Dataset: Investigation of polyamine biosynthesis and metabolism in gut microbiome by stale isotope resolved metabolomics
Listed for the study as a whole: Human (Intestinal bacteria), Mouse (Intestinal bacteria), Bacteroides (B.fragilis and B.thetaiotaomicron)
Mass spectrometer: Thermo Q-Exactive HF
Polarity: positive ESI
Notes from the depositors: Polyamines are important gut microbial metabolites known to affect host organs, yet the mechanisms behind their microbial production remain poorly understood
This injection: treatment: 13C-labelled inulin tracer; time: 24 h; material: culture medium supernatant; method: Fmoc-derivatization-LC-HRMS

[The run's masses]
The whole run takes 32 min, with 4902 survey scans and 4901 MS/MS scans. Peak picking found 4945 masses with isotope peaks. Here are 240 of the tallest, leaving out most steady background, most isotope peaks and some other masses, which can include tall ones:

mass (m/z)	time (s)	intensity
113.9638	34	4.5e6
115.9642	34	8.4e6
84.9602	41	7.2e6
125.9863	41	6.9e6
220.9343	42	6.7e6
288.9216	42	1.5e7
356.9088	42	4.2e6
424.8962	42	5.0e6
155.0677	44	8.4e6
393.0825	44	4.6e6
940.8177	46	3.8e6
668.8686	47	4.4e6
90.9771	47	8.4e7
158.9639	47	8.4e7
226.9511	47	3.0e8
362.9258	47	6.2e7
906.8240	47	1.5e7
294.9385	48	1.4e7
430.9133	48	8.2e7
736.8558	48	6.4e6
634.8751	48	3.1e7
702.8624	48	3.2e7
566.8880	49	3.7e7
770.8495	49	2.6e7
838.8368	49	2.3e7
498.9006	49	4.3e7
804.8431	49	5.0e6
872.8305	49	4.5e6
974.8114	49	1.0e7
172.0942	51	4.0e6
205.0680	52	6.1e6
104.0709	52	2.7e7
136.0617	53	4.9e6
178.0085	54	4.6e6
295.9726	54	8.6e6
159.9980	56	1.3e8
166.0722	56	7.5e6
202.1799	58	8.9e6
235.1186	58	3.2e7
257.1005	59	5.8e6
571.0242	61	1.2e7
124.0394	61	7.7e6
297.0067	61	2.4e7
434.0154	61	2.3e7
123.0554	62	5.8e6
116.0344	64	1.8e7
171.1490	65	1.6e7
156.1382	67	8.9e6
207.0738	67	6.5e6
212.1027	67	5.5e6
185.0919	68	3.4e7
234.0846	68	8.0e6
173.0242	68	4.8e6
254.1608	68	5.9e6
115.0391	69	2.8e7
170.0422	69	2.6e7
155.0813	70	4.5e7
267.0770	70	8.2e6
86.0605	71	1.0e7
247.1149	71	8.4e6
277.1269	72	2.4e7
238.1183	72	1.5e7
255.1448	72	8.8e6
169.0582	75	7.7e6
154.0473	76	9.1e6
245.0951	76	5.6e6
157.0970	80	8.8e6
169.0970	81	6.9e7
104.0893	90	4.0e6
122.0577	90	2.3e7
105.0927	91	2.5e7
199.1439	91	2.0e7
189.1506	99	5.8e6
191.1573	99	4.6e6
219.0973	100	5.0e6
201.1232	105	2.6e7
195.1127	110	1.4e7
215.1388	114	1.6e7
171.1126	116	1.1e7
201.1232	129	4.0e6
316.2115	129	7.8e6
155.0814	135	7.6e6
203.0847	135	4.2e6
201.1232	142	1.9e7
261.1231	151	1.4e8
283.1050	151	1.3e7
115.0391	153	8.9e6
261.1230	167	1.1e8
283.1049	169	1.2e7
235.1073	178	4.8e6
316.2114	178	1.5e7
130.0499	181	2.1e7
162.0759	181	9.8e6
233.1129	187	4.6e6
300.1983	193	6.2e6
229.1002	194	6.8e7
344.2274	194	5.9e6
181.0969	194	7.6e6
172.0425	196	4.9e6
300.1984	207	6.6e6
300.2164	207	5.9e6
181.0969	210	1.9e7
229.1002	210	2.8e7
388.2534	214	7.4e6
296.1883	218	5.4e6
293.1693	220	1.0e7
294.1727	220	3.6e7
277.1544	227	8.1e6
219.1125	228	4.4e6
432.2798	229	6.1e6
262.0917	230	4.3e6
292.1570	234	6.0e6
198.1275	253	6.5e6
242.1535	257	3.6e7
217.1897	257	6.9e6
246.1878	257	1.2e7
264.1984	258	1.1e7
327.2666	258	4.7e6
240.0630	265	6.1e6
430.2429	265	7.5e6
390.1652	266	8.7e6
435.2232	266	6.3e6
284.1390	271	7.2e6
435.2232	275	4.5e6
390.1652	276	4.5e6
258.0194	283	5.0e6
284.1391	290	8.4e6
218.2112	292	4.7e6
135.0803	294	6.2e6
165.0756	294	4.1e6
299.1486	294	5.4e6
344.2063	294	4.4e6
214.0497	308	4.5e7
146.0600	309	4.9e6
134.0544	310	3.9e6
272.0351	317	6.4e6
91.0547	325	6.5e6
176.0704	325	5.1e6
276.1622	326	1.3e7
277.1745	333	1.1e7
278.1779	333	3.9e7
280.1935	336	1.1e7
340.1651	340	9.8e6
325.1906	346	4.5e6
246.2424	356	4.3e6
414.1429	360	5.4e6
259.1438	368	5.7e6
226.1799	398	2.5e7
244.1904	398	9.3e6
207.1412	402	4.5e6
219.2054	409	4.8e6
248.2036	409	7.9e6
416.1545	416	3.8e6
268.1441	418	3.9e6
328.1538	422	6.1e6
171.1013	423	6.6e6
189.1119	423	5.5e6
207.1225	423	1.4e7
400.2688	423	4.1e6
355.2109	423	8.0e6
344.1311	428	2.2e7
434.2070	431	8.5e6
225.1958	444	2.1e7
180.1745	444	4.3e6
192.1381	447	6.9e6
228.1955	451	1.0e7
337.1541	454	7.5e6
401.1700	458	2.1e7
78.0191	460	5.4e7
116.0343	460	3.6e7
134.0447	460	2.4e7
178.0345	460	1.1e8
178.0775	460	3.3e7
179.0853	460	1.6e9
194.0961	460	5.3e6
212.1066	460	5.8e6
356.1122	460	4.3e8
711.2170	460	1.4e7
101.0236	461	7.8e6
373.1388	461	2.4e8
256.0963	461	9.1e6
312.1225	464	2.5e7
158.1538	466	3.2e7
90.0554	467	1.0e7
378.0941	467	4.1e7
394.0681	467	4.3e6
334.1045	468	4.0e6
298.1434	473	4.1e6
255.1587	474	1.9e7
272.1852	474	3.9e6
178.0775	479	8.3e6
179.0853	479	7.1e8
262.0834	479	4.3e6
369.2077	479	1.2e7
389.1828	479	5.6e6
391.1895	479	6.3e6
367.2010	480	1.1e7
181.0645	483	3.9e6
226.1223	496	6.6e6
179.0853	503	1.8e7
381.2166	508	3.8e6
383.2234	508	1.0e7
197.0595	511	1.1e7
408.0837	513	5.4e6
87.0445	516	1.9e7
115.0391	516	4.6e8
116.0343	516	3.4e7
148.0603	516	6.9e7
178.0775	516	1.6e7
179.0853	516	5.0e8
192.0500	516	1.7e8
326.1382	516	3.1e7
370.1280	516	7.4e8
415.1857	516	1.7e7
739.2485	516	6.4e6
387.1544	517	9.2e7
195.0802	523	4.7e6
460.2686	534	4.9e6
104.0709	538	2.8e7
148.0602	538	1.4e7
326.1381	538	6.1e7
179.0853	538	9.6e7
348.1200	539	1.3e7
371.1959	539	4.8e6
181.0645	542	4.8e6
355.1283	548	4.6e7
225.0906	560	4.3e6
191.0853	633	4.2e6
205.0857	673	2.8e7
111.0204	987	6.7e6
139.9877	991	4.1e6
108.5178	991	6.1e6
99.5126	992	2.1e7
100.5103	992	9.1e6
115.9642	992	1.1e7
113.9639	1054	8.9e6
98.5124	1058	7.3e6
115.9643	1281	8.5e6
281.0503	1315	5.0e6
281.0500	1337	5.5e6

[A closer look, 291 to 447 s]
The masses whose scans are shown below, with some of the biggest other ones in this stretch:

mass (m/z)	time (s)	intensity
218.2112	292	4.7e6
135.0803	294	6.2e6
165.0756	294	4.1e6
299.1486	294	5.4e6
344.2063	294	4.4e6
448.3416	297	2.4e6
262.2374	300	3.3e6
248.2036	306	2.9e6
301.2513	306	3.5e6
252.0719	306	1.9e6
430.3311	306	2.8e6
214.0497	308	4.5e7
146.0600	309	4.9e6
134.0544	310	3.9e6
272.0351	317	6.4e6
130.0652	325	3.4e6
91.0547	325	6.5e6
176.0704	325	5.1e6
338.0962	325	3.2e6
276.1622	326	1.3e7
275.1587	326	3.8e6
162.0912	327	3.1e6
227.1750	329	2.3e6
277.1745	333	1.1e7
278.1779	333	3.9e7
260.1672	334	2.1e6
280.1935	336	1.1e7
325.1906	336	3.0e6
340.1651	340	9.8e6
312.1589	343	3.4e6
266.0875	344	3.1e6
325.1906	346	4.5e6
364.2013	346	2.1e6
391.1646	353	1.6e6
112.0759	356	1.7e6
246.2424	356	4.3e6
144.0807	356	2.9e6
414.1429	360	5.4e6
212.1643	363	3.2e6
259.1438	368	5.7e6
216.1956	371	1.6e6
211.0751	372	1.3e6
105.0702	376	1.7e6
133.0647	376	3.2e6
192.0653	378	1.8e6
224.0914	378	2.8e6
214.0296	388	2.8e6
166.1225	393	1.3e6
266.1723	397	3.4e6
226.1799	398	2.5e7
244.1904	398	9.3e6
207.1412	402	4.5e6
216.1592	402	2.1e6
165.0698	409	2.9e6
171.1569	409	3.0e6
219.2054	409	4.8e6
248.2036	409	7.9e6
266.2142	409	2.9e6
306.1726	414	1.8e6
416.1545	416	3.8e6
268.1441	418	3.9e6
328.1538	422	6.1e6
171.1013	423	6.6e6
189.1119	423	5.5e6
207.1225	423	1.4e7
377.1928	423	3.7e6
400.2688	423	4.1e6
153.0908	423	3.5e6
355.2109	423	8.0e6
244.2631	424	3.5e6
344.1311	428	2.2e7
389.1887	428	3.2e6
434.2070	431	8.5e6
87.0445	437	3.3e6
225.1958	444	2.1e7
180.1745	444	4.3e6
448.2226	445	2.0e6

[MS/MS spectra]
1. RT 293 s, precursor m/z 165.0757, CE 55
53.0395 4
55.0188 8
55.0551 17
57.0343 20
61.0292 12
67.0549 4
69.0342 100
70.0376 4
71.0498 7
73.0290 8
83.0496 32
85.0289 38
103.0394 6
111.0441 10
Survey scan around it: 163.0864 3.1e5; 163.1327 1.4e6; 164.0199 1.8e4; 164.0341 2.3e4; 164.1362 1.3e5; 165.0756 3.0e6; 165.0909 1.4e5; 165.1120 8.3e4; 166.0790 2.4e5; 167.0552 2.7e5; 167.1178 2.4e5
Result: Composition C6H13O5+; not identified further. Confidence 1.00.
Peaks: m/z 111.0441 C6H7O2+ loss of 3 H2O; m/z 103.0394 C4H7O3+ loss of C2H6O2; m/z 85.0289 C4H5O2+; m/z 83.0496 C5H7O+; m/z 73.0290 C3H5O2+ loss of C3H8O3; m/z 71.0498 C4H7O+ loss of C2H6O4; m/z 69.0342 C4H5O+; m/z 67.0549 C5H7+; m/z 61.0292 C2H5O2+; m/z 57.0343 C3H5O+; m/z 55.0551 C4H7+; m/z 55.0188 C3H3O+; m/z 53.0395 C4H5+

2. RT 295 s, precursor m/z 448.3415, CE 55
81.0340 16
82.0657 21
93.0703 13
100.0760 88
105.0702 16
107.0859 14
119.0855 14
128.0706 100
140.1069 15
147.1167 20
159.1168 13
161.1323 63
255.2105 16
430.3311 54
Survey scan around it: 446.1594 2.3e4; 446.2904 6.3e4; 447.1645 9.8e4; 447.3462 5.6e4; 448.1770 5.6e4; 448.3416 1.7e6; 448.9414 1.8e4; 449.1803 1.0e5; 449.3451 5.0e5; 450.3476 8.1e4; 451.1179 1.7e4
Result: Composition C27H46NO4+; not identified further. Confidence 1.00. Likely class: Steroids and steroid derivatives.
Peaks: m/z 430.3311 C27H44NO3+ loss of H2O; m/z 255.2105 C19H27+; m/z 161.1323 C12H17+; m/z 159.1168 C12H15+; m/z 147.1167 C11H15+; m/z 140.1069 C8H14NO+; m/z 128.0706 C6H10NO2+; m/z 119.0855 C9H11+; m/z 107.0859 C8H11+; m/z 105.0702 C8H9+; m/z 100.0760 C5H10NO+; m/z 93.0703 C7H9+; m/z 82.0657 C5H8N+; m/z 81.0340 C5H5O+

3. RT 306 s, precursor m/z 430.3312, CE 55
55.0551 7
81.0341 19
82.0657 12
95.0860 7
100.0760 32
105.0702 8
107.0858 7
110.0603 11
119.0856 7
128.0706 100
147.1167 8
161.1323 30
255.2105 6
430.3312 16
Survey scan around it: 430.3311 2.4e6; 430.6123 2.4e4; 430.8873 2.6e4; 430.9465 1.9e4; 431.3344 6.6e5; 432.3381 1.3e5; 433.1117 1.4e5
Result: C27H44NO3+; most likely C27H43NO3 as [M+H]+. No structure assigned. Confidence 0.90.
Peaks: m/z 430.3312 C27H44NO3+ (precursor); m/z 255.2105 C19H27+; m/z 161.1323 C12H17+; m/z 147.1167 C11H15+; m/z 128.0706 C6H10NO2+; m/z 119.0856 C9H11+; m/z 110.0603 C6H8NO+; m/z 107.0858 C8H11+; m/z 105.0702 C8H9+; m/z 100.0760 C5H10NO+; m/z 95.0860 C7H11+; m/z 82.0657 C5H8N+; m/z 81.0341 C5H5O+; m/z 55.0551 C4H7+

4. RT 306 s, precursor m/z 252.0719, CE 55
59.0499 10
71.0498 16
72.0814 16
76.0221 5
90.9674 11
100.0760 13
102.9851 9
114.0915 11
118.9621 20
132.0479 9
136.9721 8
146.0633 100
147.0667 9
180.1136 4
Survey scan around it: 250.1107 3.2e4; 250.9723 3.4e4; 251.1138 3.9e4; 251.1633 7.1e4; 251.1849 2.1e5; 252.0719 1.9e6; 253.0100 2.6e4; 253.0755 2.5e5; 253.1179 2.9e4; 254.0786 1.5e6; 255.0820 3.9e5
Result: Candidate ion formulas, none certain: C9H18NO3S2+, score 0.80. The first would be C9H17NO3S2 as [M+H]+. Under C9H18NO3S2+: fragments: 146.0633 C6H12NOS+, 136.9721 C3H5O2S2+, 132.0479 C5H10NOS+, 118.9621 C3H3OS2+, 114.0915 C6H12NO+, 102.9851 C3H3O2S+, 100.0760 C5H10NO+, 90.9674 C2H3S2+, 76.0221 C2H6NS+, 72.0814 C4H10N+, 71.0498 C4H7O+, 59.0499 C3H7O+. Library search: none.

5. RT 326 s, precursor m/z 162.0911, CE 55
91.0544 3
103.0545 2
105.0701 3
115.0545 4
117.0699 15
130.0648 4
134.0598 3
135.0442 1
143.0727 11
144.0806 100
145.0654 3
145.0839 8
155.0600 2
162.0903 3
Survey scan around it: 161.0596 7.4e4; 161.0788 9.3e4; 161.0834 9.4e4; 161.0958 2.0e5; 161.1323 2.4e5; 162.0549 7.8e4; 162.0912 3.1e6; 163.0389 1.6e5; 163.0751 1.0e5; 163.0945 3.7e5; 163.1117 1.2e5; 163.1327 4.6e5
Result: C10H12NO+; most likely C10H11NO as [M+H]+. No structure assigned. Confidence 0.96. Likely class: Indoles and derivatives.
Structure candidates for C10H11NO [M+H]+, most likely first: Indole-3-ethanol, OCCc1c[nH]c2ccccc12, p=0.32; 2-(2H-isoindol-5-yl)ethanol, OCCc1ccc2c[nH]cc2c1, p=0.03; something else, p=0.65
Peaks: m/z 162.0903 C10H12NO+ (precursor); m/z 144.0806 C10H10N+ loss of H2O; m/z 143.0727 C10H9N+•; m/z 130.0648 C9H8N+ loss of CH4O; m/z 117.0699 C9H9+ loss of CH3NO

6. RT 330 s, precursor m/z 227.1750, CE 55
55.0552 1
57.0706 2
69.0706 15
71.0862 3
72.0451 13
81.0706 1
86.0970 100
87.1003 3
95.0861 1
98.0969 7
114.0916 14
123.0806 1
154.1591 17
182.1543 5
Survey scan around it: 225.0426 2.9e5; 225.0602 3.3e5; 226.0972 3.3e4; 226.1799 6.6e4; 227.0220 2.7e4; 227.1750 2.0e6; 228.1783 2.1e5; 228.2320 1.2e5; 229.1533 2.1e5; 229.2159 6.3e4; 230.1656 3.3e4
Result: C12H23N2O2+; most likely C12H22N2O2 as [M+H]+. No structure assigned. Confidence 0.97. Likely class: Carboxylic acids and derivatives.
Structure candidates for C12H22N2O2 [M+H]+, most likely first: Cyclo(L-leucyl-leucyl), CC(C)CC1NC(=O)C(CC(C)C)NC1=O, p=0.51; Cyclo-(Leu-Ile), CCC(C)C1N=C(O)C(CC(C)C)N=C1O, p=0.04; something else, p=0.45
Peaks: m/z 182.1543 C11H20NO+ loss of CH3NO; m/z 154.1591 C10H20N+ loss of C2H3NO2; m/z 114.0916 C6H12NO+; m/z 98.0969 C6H12N+; m/z 86.0970 C5H12N+; m/z 72.0451 C3H6NO+; m/z 69.0706 C5H9+

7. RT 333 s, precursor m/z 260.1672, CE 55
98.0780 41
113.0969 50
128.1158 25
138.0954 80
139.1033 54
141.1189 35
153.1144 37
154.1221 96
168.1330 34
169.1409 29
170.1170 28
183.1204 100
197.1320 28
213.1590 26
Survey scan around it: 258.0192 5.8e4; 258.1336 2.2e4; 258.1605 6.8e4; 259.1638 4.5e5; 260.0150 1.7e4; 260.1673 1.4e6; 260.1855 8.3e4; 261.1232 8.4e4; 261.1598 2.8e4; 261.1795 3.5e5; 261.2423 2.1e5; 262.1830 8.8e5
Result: No confident formula. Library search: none.

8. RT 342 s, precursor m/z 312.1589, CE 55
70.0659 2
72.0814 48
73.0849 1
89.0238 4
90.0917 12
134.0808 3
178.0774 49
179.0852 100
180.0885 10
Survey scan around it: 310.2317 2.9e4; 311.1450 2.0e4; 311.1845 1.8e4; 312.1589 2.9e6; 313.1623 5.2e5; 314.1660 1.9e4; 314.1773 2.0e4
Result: C19H22NO3+; most likely C19H21NO3 as [M+H]+. No structure assigned. Confidence 0.94. Likely class: Fluorenes.
Peaks: m/z 179.0852 C14H11+; m/z 178.0774 C14H10+•; m/z 90.0917 C4H12NO+; m/z 72.0814 C4H10N+

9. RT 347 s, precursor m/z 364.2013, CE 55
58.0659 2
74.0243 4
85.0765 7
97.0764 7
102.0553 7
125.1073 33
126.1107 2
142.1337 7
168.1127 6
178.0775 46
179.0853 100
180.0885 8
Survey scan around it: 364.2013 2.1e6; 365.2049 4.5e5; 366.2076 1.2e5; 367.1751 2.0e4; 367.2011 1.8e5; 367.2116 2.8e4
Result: Best ion formula, uncertain: C22H26N3O2+. Confidence 0.57.
Peaks: m/z 179.0853 C14H11+; m/z 178.0775 C14H10+•; m/z 168.1127 C8H14N3O+; m/z 142.1337 C7H16N3+; m/z 125.1073 C7H13N2+; m/z 102.0553 C4H8NO2+; m/z 97.0764 C5H9N2+; m/z 85.0765 C4H9N2+; m/z 74.0243 C2H4NO2+

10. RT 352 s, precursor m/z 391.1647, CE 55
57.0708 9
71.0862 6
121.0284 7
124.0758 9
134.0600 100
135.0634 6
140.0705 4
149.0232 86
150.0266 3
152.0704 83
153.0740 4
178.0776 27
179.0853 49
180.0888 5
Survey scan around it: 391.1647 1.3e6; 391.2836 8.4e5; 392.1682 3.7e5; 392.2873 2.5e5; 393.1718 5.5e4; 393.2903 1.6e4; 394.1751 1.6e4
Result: Best ion formula, uncertain: C23H23N2O4+. Confidence 0.61.
Structure candidates for C23H22N2O4 [M+H]+, most likely first: Cc1ncc(CO)c(CNC(=O)OCC2c3ccccc3-c3ccccc32)c1O (in silico), p=0.13; something else, p=0.87
Peaks: m/z 179.0853 C14H11+; m/z 178.0776 C14H10+•; m/z 152.0704 C8H10NO2+; m/z 149.0232 C8H5O3+; m/z 134.0600 C8H8NO+; m/z 124.0758 C7H10NO+; m/z 121.0284 C7H5O2+; m/z 71.0862 C5H11+; m/z 57.0708 C4H9+

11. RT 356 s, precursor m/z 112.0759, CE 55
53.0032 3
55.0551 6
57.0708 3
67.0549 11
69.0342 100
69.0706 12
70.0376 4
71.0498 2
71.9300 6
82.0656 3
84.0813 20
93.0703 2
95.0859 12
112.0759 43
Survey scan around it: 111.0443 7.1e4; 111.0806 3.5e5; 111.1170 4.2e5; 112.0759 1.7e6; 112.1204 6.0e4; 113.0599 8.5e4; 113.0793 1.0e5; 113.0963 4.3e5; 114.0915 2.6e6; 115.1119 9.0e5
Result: Composition C6H10NO+; not identified further. Confidence 1.00. Likely class: Pyrrolidines.
Peaks: m/z 112.0759 C6H10NO+ (precursor); m/z 84.0813 C5H10N+ loss of CO; m/z 69.0706 C5H9+ loss of HNCO; m/z 69.0342 C4H5O+ loss of C2H5N; m/z 67.0549 C5H7+ loss of CH3NO; m/z 55.0551 C4H7+ loss of C2H3NO

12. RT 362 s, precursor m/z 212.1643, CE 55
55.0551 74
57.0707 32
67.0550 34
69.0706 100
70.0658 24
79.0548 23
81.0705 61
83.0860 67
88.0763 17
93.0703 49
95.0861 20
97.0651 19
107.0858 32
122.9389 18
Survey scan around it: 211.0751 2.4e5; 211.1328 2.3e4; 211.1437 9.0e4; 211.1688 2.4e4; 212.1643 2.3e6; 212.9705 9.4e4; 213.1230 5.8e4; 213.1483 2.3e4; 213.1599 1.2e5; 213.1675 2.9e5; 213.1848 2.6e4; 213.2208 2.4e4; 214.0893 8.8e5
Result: Composition C12H22NO2+; not identified further. Confidence 1.00.
Structure candidates, most likely first: 12-amino-12-oxododecanoic acid, NC(=O)CCCCCCCCCCC(=O)O as [M+H-H2O]+ (in silico), p=0.06; azacyclotridecane-2,13-dione, O=C1CCCCCCCCCCC(=O)N1 as [M+H]+, p=0.06; something else, p=0.88
Peaks: m/z 107.0858 C8H11+; m/z 97.0651 C6H9O+; m/z 95.0861 C7H11+; m/z 93.0703 C7H9+; m/z 88.0763 C4H10NO+; m/z 83.0860 C6H11+; m/z 81.0705 C6H9+; m/z 79.0548 C6H7+; m/z 70.0658 C4H8N+; m/z 69.0706 C5H9+; m/z 67.0550 C5H7+; m/z 57.0707 C4H9+; m/z 55.0551 C4H7+

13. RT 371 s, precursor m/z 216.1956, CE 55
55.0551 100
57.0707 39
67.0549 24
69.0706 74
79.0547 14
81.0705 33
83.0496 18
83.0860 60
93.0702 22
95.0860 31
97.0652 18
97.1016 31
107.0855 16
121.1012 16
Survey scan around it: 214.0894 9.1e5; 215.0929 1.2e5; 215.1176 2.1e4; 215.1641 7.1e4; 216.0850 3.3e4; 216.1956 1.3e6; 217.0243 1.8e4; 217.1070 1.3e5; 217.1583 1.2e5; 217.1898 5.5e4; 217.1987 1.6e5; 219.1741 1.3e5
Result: Composition C12H26NO2+; not identified further. Confidence 1.00.
Peaks: m/z 121.1012 C9H13+; m/z 107.0855 C8H11+; m/z 97.1016 C7H13+; m/z 97.0652 C6H9O+; m/z 95.0860 C7H11+; m/z 93.0702 C7H9+; m/z 83.0860 C6H11+; m/z 83.0496 C5H7O+; m/z 81.0705 C6H9+; m/z 79.0547 C6H7+; m/z 69.0706 C5H9+; m/z 67.0549 C5H7+; m/z 57.0707 C4H9+; m/z 55.0551 C4H7+

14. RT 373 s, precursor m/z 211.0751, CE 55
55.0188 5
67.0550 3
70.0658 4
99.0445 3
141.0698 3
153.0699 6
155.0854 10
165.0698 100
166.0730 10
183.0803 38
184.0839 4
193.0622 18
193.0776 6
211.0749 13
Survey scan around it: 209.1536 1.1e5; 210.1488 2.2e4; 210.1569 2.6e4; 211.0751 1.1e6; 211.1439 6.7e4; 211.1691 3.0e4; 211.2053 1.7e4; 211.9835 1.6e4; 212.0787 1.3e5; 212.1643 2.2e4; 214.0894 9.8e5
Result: C14H11O2+; most likely C14H10O2 as [M+H]+. No structure assigned. Confidence 0.85.
Peaks: m/z 211.0749 C14H11O2+ (precursor); m/z 183.0803 C13H11O+ loss of CO; m/z 165.0698 C13H9+ loss of CH2O2; m/z 155.0854 C12H11+ loss of C2O2; m/z 153.0699 C12H9+ loss of C2H2O2; m/z 55.0188 C3H3O+

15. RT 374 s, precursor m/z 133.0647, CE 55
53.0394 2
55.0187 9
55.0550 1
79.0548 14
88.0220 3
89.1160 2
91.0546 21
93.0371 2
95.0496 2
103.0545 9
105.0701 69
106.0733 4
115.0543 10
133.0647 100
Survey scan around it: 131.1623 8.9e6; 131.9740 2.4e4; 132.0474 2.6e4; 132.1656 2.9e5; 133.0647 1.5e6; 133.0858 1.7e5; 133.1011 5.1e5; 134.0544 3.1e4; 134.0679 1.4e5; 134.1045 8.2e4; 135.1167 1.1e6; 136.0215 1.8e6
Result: Composition C9H9O+; not identified further. Confidence 1.00.
Peaks: m/z 133.0647 C9H9O+ (precursor); m/z 115.0543 C9H7+ loss of H2O; m/z 105.0701 C8H9+ loss of CO; m/z 103.0545 C8H7+ loss of CH2O; m/z 91.0546 C7H7+ loss of C2H2O; m/z 79.0548 C6H7+ loss of C3H2O; m/z 55.0187 C3H3O+ loss of C6H6

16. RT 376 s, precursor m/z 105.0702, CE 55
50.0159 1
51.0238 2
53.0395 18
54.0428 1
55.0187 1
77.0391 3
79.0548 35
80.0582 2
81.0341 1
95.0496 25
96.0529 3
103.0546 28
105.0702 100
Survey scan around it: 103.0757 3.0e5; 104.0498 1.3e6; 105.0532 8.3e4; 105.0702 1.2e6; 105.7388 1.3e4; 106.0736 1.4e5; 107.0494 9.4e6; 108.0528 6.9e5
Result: Composition C8H9+; not identified further. Confidence 1.00.
Peaks: m/z 105.0702 C8H9+ (precursor); m/z 79.0548 C6H7+ loss of C2H2; m/z 77.0391 C6H5+ loss of C2H4; m/z 53.0395 C4H5+ loss of C4H4; m/z 51.0238 C4H3+ loss of C4H6

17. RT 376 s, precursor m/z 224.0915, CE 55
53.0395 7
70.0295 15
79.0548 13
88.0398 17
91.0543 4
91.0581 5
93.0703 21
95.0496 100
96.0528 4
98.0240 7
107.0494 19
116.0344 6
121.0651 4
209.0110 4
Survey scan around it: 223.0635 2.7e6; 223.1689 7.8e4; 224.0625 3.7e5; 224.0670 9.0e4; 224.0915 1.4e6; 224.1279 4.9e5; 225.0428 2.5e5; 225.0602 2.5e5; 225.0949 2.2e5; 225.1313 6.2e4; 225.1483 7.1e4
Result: C11H14NO4+; most likely C11H13NO4 as [M+H]+. No structure assigned. Confidence 0.96.
Peaks: m/z 116.0344 C4H6NO3+; m/z 107.0494 C7H7O+; m/z 98.0240 C4H4NO2+; m/z 95.0496 C6H7O+; m/z 93.0703 C7H9+; m/z 88.0398 C3H6NO2+; m/z 79.0548 C6H7+; m/z 70.0295 C3H4NO+; m/z 53.0395 C4H5+

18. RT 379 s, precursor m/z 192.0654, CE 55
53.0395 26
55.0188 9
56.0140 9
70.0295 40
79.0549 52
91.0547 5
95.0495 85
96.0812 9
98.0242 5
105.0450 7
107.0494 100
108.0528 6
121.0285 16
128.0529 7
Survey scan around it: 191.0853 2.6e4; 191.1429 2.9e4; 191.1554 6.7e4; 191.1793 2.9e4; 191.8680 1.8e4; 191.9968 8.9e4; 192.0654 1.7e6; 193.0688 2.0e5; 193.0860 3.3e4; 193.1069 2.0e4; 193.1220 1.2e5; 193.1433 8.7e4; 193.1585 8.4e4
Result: C10H10NO3+; most likely C10H9NO3 as [M+H]+. No structure assigned. Confidence 0.94.
Peaks: m/z 121.0285 C7H5O2+ loss of C3H5NO; m/z 107.0494 C7H7O+ loss of C3H3NO2; m/z 98.0242 C4H4NO2+ loss of C6H6O; m/z 95.0495 C6H7O+ loss of C4H3NO2; m/z 91.0547 C7H7+; m/z 79.0549 C6H7+; m/z 70.0295 C3H4NO+; m/z 56.0140 C2H2NO+; m/z 55.0188 C3H3O+; m/z 53.0395 C4H5+

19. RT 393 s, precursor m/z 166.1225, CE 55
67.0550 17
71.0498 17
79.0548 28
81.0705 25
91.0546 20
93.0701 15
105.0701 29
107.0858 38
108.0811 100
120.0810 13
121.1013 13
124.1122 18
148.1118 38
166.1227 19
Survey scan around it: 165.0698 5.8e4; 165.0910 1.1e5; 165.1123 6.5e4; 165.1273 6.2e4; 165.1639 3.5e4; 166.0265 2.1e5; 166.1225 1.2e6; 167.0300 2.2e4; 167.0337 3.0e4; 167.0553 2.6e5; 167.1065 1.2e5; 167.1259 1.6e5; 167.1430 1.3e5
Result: Composition C10H16NO+; not identified further. Confidence 1.00.
Peaks: m/z 166.1227 C10H16NO+ (precursor); m/z 148.1118 C10H14N+ loss of H2O; m/z 124.1122 C8H14N+ loss of C2H2O; m/z 121.1013 C9H13+ loss of CH3NO; m/z 120.0810 C8H10N+ loss of C2H6O; m/z 108.0811 C7H10N+ loss of C3H6O; m/z 107.0858 C8H11+ loss of C2H5NO; m/z 105.0701 C8H9+ loss of C2H7NO; m/z 93.0701 C7H9+ loss of C3H7NO; m/z 91.0546 C7H7+ loss of C3H9NO; m/z 81.0705 C6H9+ loss of C4H7NO; m/z 79.0548 C6H7+ loss of C4H9NO; m/z 71.0498 C4H7O+ loss of C6H9N; m/z 67.0550 C5H7+ loss of C5H9NO

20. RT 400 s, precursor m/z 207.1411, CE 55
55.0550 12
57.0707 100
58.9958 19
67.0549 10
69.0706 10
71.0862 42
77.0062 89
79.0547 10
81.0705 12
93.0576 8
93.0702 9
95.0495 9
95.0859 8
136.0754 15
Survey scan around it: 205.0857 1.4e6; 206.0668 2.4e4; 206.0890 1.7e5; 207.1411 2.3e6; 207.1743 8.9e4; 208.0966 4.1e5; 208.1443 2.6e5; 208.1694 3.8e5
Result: Best ion formula, uncertain: C10H23O2S+. The call may need more than this one scan. Confidence 0.84.
Structure candidates for C10H22O2S [M+H]+, most likely first: 2-octylsulfinylethanol, CCCCCCCC[S+]([O-])CCO, p=0.12; something else, p=0.88
Peaks: m/z 95.0859 C7H11+; m/z 93.0702 C7H9+; m/z 81.0705 C6H9+; m/z 79.0547 C6H7+; m/z 77.0062 C2H5OS+; m/z 71.0862 C5H11+; m/z 69.0706 C5H9+; m/z 67.0549 C5H7+; m/z 58.9958 C2H3S+; m/z 57.0707 C4H9+; m/z 55.0550 C4H7+

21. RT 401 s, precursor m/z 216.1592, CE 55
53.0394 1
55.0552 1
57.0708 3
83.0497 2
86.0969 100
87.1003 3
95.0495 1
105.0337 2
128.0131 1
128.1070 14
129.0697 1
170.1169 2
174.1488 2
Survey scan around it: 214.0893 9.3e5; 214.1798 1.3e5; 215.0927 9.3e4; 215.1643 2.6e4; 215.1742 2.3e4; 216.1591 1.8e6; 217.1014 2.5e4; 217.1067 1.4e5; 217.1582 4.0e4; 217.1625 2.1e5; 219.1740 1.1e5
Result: [M+H]+ of C11H21NO3: Ethyl 3-(N-butylacetamido)propionate, CCCCN(CCC(=O)OCC)C(C)=O. Confidence 0.90. Likely class: Carboxylic acids and derivatives.
Structure candidates for C11H21NO3 [M+H]+, most likely first: Ethyl 3-(N-butylacetamido)propionate, CCCCN(CCC(=O)OCC)C(C)=O, p=0.90; something else, p=0.10
Peaks: m/z 128.1070 C7H14NO+ (piece *CN(CCCC)C(C)=O); m/z 86.0969 C5H12N+

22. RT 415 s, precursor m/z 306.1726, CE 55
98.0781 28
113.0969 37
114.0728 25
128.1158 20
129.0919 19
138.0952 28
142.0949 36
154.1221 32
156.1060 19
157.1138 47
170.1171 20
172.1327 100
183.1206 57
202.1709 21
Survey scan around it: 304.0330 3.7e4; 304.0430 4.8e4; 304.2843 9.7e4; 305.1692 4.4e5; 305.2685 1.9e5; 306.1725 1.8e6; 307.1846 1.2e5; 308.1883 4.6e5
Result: No confident formula. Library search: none.

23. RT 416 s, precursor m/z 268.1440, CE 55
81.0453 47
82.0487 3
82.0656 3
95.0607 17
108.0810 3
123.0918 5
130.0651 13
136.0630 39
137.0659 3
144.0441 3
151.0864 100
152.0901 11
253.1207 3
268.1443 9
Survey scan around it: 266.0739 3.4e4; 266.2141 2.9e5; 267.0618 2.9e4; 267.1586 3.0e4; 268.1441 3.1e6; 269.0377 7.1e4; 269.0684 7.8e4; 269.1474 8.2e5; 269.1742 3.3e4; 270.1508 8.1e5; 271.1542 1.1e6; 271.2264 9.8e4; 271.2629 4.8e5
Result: C16H18N3O+; most likely C16H17N3O as [M+H]+. No structure assigned. Confidence 0.99. Likely class: Indoles and derivatives.
Structure candidates for C16H17N3O [M+H]+, most likely first: 6-(1H-indol-3-ylmethyl)-3-propan-2-yl-1H-pyrazin-2-one, CC(C)c1ncc(Cc2c[nH]c3ccccc23)[nH]c1=O, p=0.44; something else, p=0.56
Peaks: m/z 268.1443 C16H18N3O+ (precursor); m/z 151.0864 C8H11N2O+; m/z 136.0630 C7H8N2O+•; m/z 130.0651 C9H8N+; m/z 123.0918 C7H11N2+; m/z 95.0607 C5H7N2+; m/z 81.0453 C4H5N2+

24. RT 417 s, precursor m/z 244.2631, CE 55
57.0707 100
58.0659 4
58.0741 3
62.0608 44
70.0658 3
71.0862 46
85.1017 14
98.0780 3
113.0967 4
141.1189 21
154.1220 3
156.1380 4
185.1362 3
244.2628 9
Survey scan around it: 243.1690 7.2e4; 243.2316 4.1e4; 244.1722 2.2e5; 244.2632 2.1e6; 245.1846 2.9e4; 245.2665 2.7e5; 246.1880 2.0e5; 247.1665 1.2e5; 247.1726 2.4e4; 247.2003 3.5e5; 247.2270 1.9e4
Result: C15H34NO+; most likely C15H33NO as [M+H]+. No structure assigned. Confidence 0.96.
Structure candidates for C15H33NO [M+H]+, most likely first: 2-(tridecan-2-ylamino)ethanol, CCCCCCCCCCCC(C)NCCO, p=0.15; something else, p=0.85
Peaks: m/z 244.2628 C15H34NO+ (precursor); m/z 85.1017 C6H13+; m/z 71.0862 C5H11+; m/z 62.0608 C2H8NO+; m/z 57.0707 C4H9+

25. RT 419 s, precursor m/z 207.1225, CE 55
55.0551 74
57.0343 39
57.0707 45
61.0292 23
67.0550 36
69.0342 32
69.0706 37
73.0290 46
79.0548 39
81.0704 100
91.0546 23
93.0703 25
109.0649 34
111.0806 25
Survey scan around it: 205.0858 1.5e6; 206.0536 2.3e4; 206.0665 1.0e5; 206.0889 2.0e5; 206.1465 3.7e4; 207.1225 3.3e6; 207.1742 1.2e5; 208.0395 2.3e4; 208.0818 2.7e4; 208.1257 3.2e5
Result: C9H19O5+; most likely C9H18O5 as [M+H]+. No structure assigned. Confidence 0.94.
Structure candidates for C9H18O5 [M+H]+, most likely first: 2-(hydroxymethyl)-6-propan-2-yloxane-3,4,5-triol, CC(C)C1OC(CO)C(O)C(O)C1O, p=0.11; 2-(1,2-dihydroxyethyl)-5-propan-2-yloxolane-3,4-diol, CC(C)C1OC(C(O)CO)C(O)C1O, p=0.04; something else, p=0.85
Peaks: m/z 111.0806 C7H11O+; m/z 109.0649 C7H9O+; m/z 93.0703 C7H9+; m/z 91.0546 C7H7+; m/z 81.0704 C6H9+; m/z 79.0548 C6H7+; m/z 73.0290 C3H5O2+; m/z 69.0706 C5H9+; m/z 69.0342 C4H5O+; m/z 67.0550 C5H7+; m/z 61.0292 C2H5O2+; m/z 57.0707 C4H9+; m/z 57.0343 C3H5O+; m/z 55.0551 C4H7+

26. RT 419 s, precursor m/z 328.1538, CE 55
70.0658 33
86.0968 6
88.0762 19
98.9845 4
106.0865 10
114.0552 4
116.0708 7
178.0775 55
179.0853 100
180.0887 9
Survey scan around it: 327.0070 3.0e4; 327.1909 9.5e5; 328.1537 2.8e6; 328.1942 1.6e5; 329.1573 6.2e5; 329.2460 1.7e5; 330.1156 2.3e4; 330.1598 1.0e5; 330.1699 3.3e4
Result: C19H22NO4+; most likely C19H21NO4 as [M+H]+. No structure assigned. Confidence 0.98. Likely class: Fluorenes.
Structure candidates for C19H21NO4 [M+H]+, most likely first: CC(O)C(CO)NC(=O)OCC1c2ccccc2-c2ccccc21, p=0.45; 9H-fluoren-9-ylmethyl N,N-bis(2-hydroxyethyl)carbamate, O=C(OCC1c2ccccc2-c2ccccc21)N(CCO)CCO, p=0.21; something else, p=0.34
Peaks: m/z 179.0853 C14H11+; m/z 178.0775 C14H10+•; m/z 116.0708 C5H10NO2+; m/z 114.0552 C5H8NO2+; m/z 106.0865 C4H12NO2+; m/z 88.0762 C4H10NO+; m/z 86.0968 C5H12N+; m/z 70.0658 C4H8N+

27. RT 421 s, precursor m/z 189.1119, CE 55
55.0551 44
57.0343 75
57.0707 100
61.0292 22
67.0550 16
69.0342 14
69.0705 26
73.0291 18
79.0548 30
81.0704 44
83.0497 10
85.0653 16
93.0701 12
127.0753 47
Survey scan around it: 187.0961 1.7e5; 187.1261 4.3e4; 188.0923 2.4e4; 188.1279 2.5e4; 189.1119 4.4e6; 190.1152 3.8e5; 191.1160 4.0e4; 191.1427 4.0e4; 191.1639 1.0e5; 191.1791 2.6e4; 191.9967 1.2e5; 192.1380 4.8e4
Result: Appears at about the same time as scan 25, and the two masses fit one molecule, C9H18O5, as [M+H]+ there and [M+H-H2O]+ here. So this ion is probably C9H17O4+.
Peaks: m/z 127.0753 C7H11O2+ loss of C2H6O2; m/z 93.0701 C7H9+; m/z 85.0653 C5H9O+; m/z 83.0497 C5H7O+; m/z 81.0704 C6H9+; m/z 79.0548 C6H7+; m/z 73.0291 C3H5O2+; m/z 69.0705 C5H9+; m/z 69.0342 C4H5O+; m/z 67.0550 C5H7+; m/z 61.0292 C2H5O2+; m/z 57.0707 C4H9+; m/z 57.0343 C3H5O+; m/z 55.0551 C4H7+

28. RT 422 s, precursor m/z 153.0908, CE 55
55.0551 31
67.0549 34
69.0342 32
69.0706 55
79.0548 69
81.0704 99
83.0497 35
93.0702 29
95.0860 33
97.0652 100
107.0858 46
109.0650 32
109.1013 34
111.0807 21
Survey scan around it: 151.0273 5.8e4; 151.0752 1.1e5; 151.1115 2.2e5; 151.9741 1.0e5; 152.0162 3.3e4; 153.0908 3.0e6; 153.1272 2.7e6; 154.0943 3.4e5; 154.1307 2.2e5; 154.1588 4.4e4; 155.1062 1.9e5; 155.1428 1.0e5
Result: Composition C9H13O2+; not identified further. Confidence 1.00.
Peaks: m/z 111.0807 C7H11O+ loss of C2H2O; m/z 109.1013 C8H13+ loss of CO2; m/z 109.0650 C7H9O+ loss of C2H4O; m/z 107.0858 C8H11+ loss of CH2O2; m/z 97.0652 C6H9O+ loss of C3H4O; m/z 95.0860 C7H11+ loss of C2H2O2; m/z 93.0702 C7H9+ loss of C2H4O2; m/z 83.0497 C5H7O+ loss of C4H6O; m/z 81.0704 C6H9+ loss of C3H4O2; m/z 79.0548 C6H7+ loss of C3H6O2; m/z 69.0706 C5H9+ loss of C4H4O2; m/z 69.0342 C4H5O+ loss of C5H8O; m/z 67.0549 C5H7+ loss of C4H6O2; m/z 55.0551 C4H7+ loss of C5H6O2

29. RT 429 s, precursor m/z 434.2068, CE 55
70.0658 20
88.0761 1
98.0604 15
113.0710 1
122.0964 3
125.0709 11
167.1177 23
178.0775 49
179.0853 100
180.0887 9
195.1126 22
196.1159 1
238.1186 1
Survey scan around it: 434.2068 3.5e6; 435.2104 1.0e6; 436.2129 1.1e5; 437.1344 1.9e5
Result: C25H28N3O4+; most likely C25H27N3O4 as [M+H]+. No structure assigned. Confidence 0.78. Likely class: Fluorenes.
Structure candidates for C25H27N3O4 [M+H]+, most likely first: O=C(NCCCC1NC(=O)C2CCCN2C1=O)OCC1c2ccccc2-c2ccccc21 (in silico), p=0.20; something else, p=0.80
Peaks: m/z 195.1126 C10H15N2O2+; m/z 179.0853 C14H11+; m/z 178.0775 C14H10+•; m/z 167.1177 C9H15N2O+; m/z 125.0709 C6H9N2O+; m/z 98.0604 C5H8NO+; m/z 70.0658 C4H8N+

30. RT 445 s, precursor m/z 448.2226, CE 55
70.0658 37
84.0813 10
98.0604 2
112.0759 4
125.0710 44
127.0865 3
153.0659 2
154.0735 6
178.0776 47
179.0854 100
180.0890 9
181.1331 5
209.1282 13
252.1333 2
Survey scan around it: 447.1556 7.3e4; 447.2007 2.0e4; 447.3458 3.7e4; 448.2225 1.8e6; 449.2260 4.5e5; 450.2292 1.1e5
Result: C26H30N3O4+; most likely C26H29N3O4 as [M+H]+. No structure assigned. Confidence 0.87. Likely class: Fluorenes.
Structure candidates for C26H29N3O4 [M+H]+, most likely first: O=C(NCCCCC1NC(=O)C2CCCN2C1=O)OCC1c2ccccc2-c2ccccc21 (in silico), p=0.16; something else, p=0.84
Peaks: m/z 209.1282 C11H17N2O2+; m/z 181.1331 C10H17N2O+; m/z 179.0854 C14H11+; m/z 178.0776 C14H10+•; m/z 125.0710 C6H9N2O+; m/z 84.0813 C5H10N+; m/z 70.0658 C4H8N+

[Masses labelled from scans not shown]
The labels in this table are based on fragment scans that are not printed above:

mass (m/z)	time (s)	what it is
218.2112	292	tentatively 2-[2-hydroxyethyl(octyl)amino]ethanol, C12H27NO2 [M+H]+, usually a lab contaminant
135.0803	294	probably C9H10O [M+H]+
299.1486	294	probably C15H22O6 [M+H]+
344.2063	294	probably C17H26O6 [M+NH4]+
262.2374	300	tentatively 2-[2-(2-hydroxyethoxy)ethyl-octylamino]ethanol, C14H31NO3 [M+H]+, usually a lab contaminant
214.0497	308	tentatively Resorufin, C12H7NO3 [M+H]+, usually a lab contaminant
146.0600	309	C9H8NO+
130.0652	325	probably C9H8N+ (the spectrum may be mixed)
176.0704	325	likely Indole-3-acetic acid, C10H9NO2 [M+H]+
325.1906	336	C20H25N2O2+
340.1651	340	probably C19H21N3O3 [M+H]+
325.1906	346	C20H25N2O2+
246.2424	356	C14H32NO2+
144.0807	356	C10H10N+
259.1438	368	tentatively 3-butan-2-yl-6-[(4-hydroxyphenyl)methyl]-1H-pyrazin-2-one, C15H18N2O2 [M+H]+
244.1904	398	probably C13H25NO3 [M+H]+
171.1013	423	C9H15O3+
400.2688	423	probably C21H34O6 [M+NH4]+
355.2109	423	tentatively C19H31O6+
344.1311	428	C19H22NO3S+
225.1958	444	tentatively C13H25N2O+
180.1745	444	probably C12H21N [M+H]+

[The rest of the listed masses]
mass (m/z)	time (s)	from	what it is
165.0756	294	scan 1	C6H13O5+
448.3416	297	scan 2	C27H46NO4+
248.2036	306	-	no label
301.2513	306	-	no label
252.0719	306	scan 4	no label
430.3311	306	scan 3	probably C27H43NO3 [M+H]+
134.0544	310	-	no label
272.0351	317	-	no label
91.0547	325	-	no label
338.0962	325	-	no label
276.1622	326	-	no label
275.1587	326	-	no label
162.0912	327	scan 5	probably C10H11NO [M+H]+
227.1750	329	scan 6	probably C12H22N2O2 [M+H]+
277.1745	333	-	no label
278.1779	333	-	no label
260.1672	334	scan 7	no label
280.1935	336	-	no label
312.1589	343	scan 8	probably C19H21NO3 [M+H]+
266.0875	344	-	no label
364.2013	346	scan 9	tentatively C22H26N3O2+
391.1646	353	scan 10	tentatively C23H23N2O4+
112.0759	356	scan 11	C6H10NO+
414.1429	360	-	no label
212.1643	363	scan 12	C12H22NO2+
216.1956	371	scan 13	C12H26NO2+
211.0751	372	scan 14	probably C14H10O2 [M+H]+
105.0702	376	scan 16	C8H9+
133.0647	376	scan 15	C9H9O+
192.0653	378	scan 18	probably C10H9NO3 [M+H]+
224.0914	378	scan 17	probably C11H13NO4 [M+H]+
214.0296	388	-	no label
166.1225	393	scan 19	C10H16NO+
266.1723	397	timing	probably [M+Na]+ of the molecule that gives 244.1904 (C13H25NO3)
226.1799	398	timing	probably [M+H-H2O]+ of the molecule that gives 244.1904 (C13H25NO3)
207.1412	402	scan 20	tentatively C10H23O2S+
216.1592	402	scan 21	Ethyl 3-(N-butylacetamido)propionate, C11H21NO3 [M+H]+
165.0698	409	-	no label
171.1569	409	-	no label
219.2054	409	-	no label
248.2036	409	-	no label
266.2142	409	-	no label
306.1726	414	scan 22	no label
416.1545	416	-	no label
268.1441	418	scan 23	probably C16H17N3O [M+H]+
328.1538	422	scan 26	probably C19H21NO4 [M+H]+
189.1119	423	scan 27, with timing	probably [M+H-H2O]+ of the molecule that gives 207.1225 (C9H18O5)
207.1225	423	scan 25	probably C9H18O5 [M+H]+
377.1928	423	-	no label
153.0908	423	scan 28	C9H13O2+
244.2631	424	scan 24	probably C15H33NO [M+H]+
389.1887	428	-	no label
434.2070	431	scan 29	probably C25H27N3O4 [M+H]+
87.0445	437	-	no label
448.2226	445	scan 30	probably C26H29N3O4 [M+H]+

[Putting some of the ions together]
- At 398 s, 3 masses probably come from one molecule, C13H25NO3: 244.1904 [M+H]+, 266.1723 [M+Na]+ and 226.1799 [M+H-H2O]+.
- At 423 s, 2 masses probably come from one molecule, C9H18O5: 207.1225 [M+H]+ and 189.1119 [M+H-H2O]+.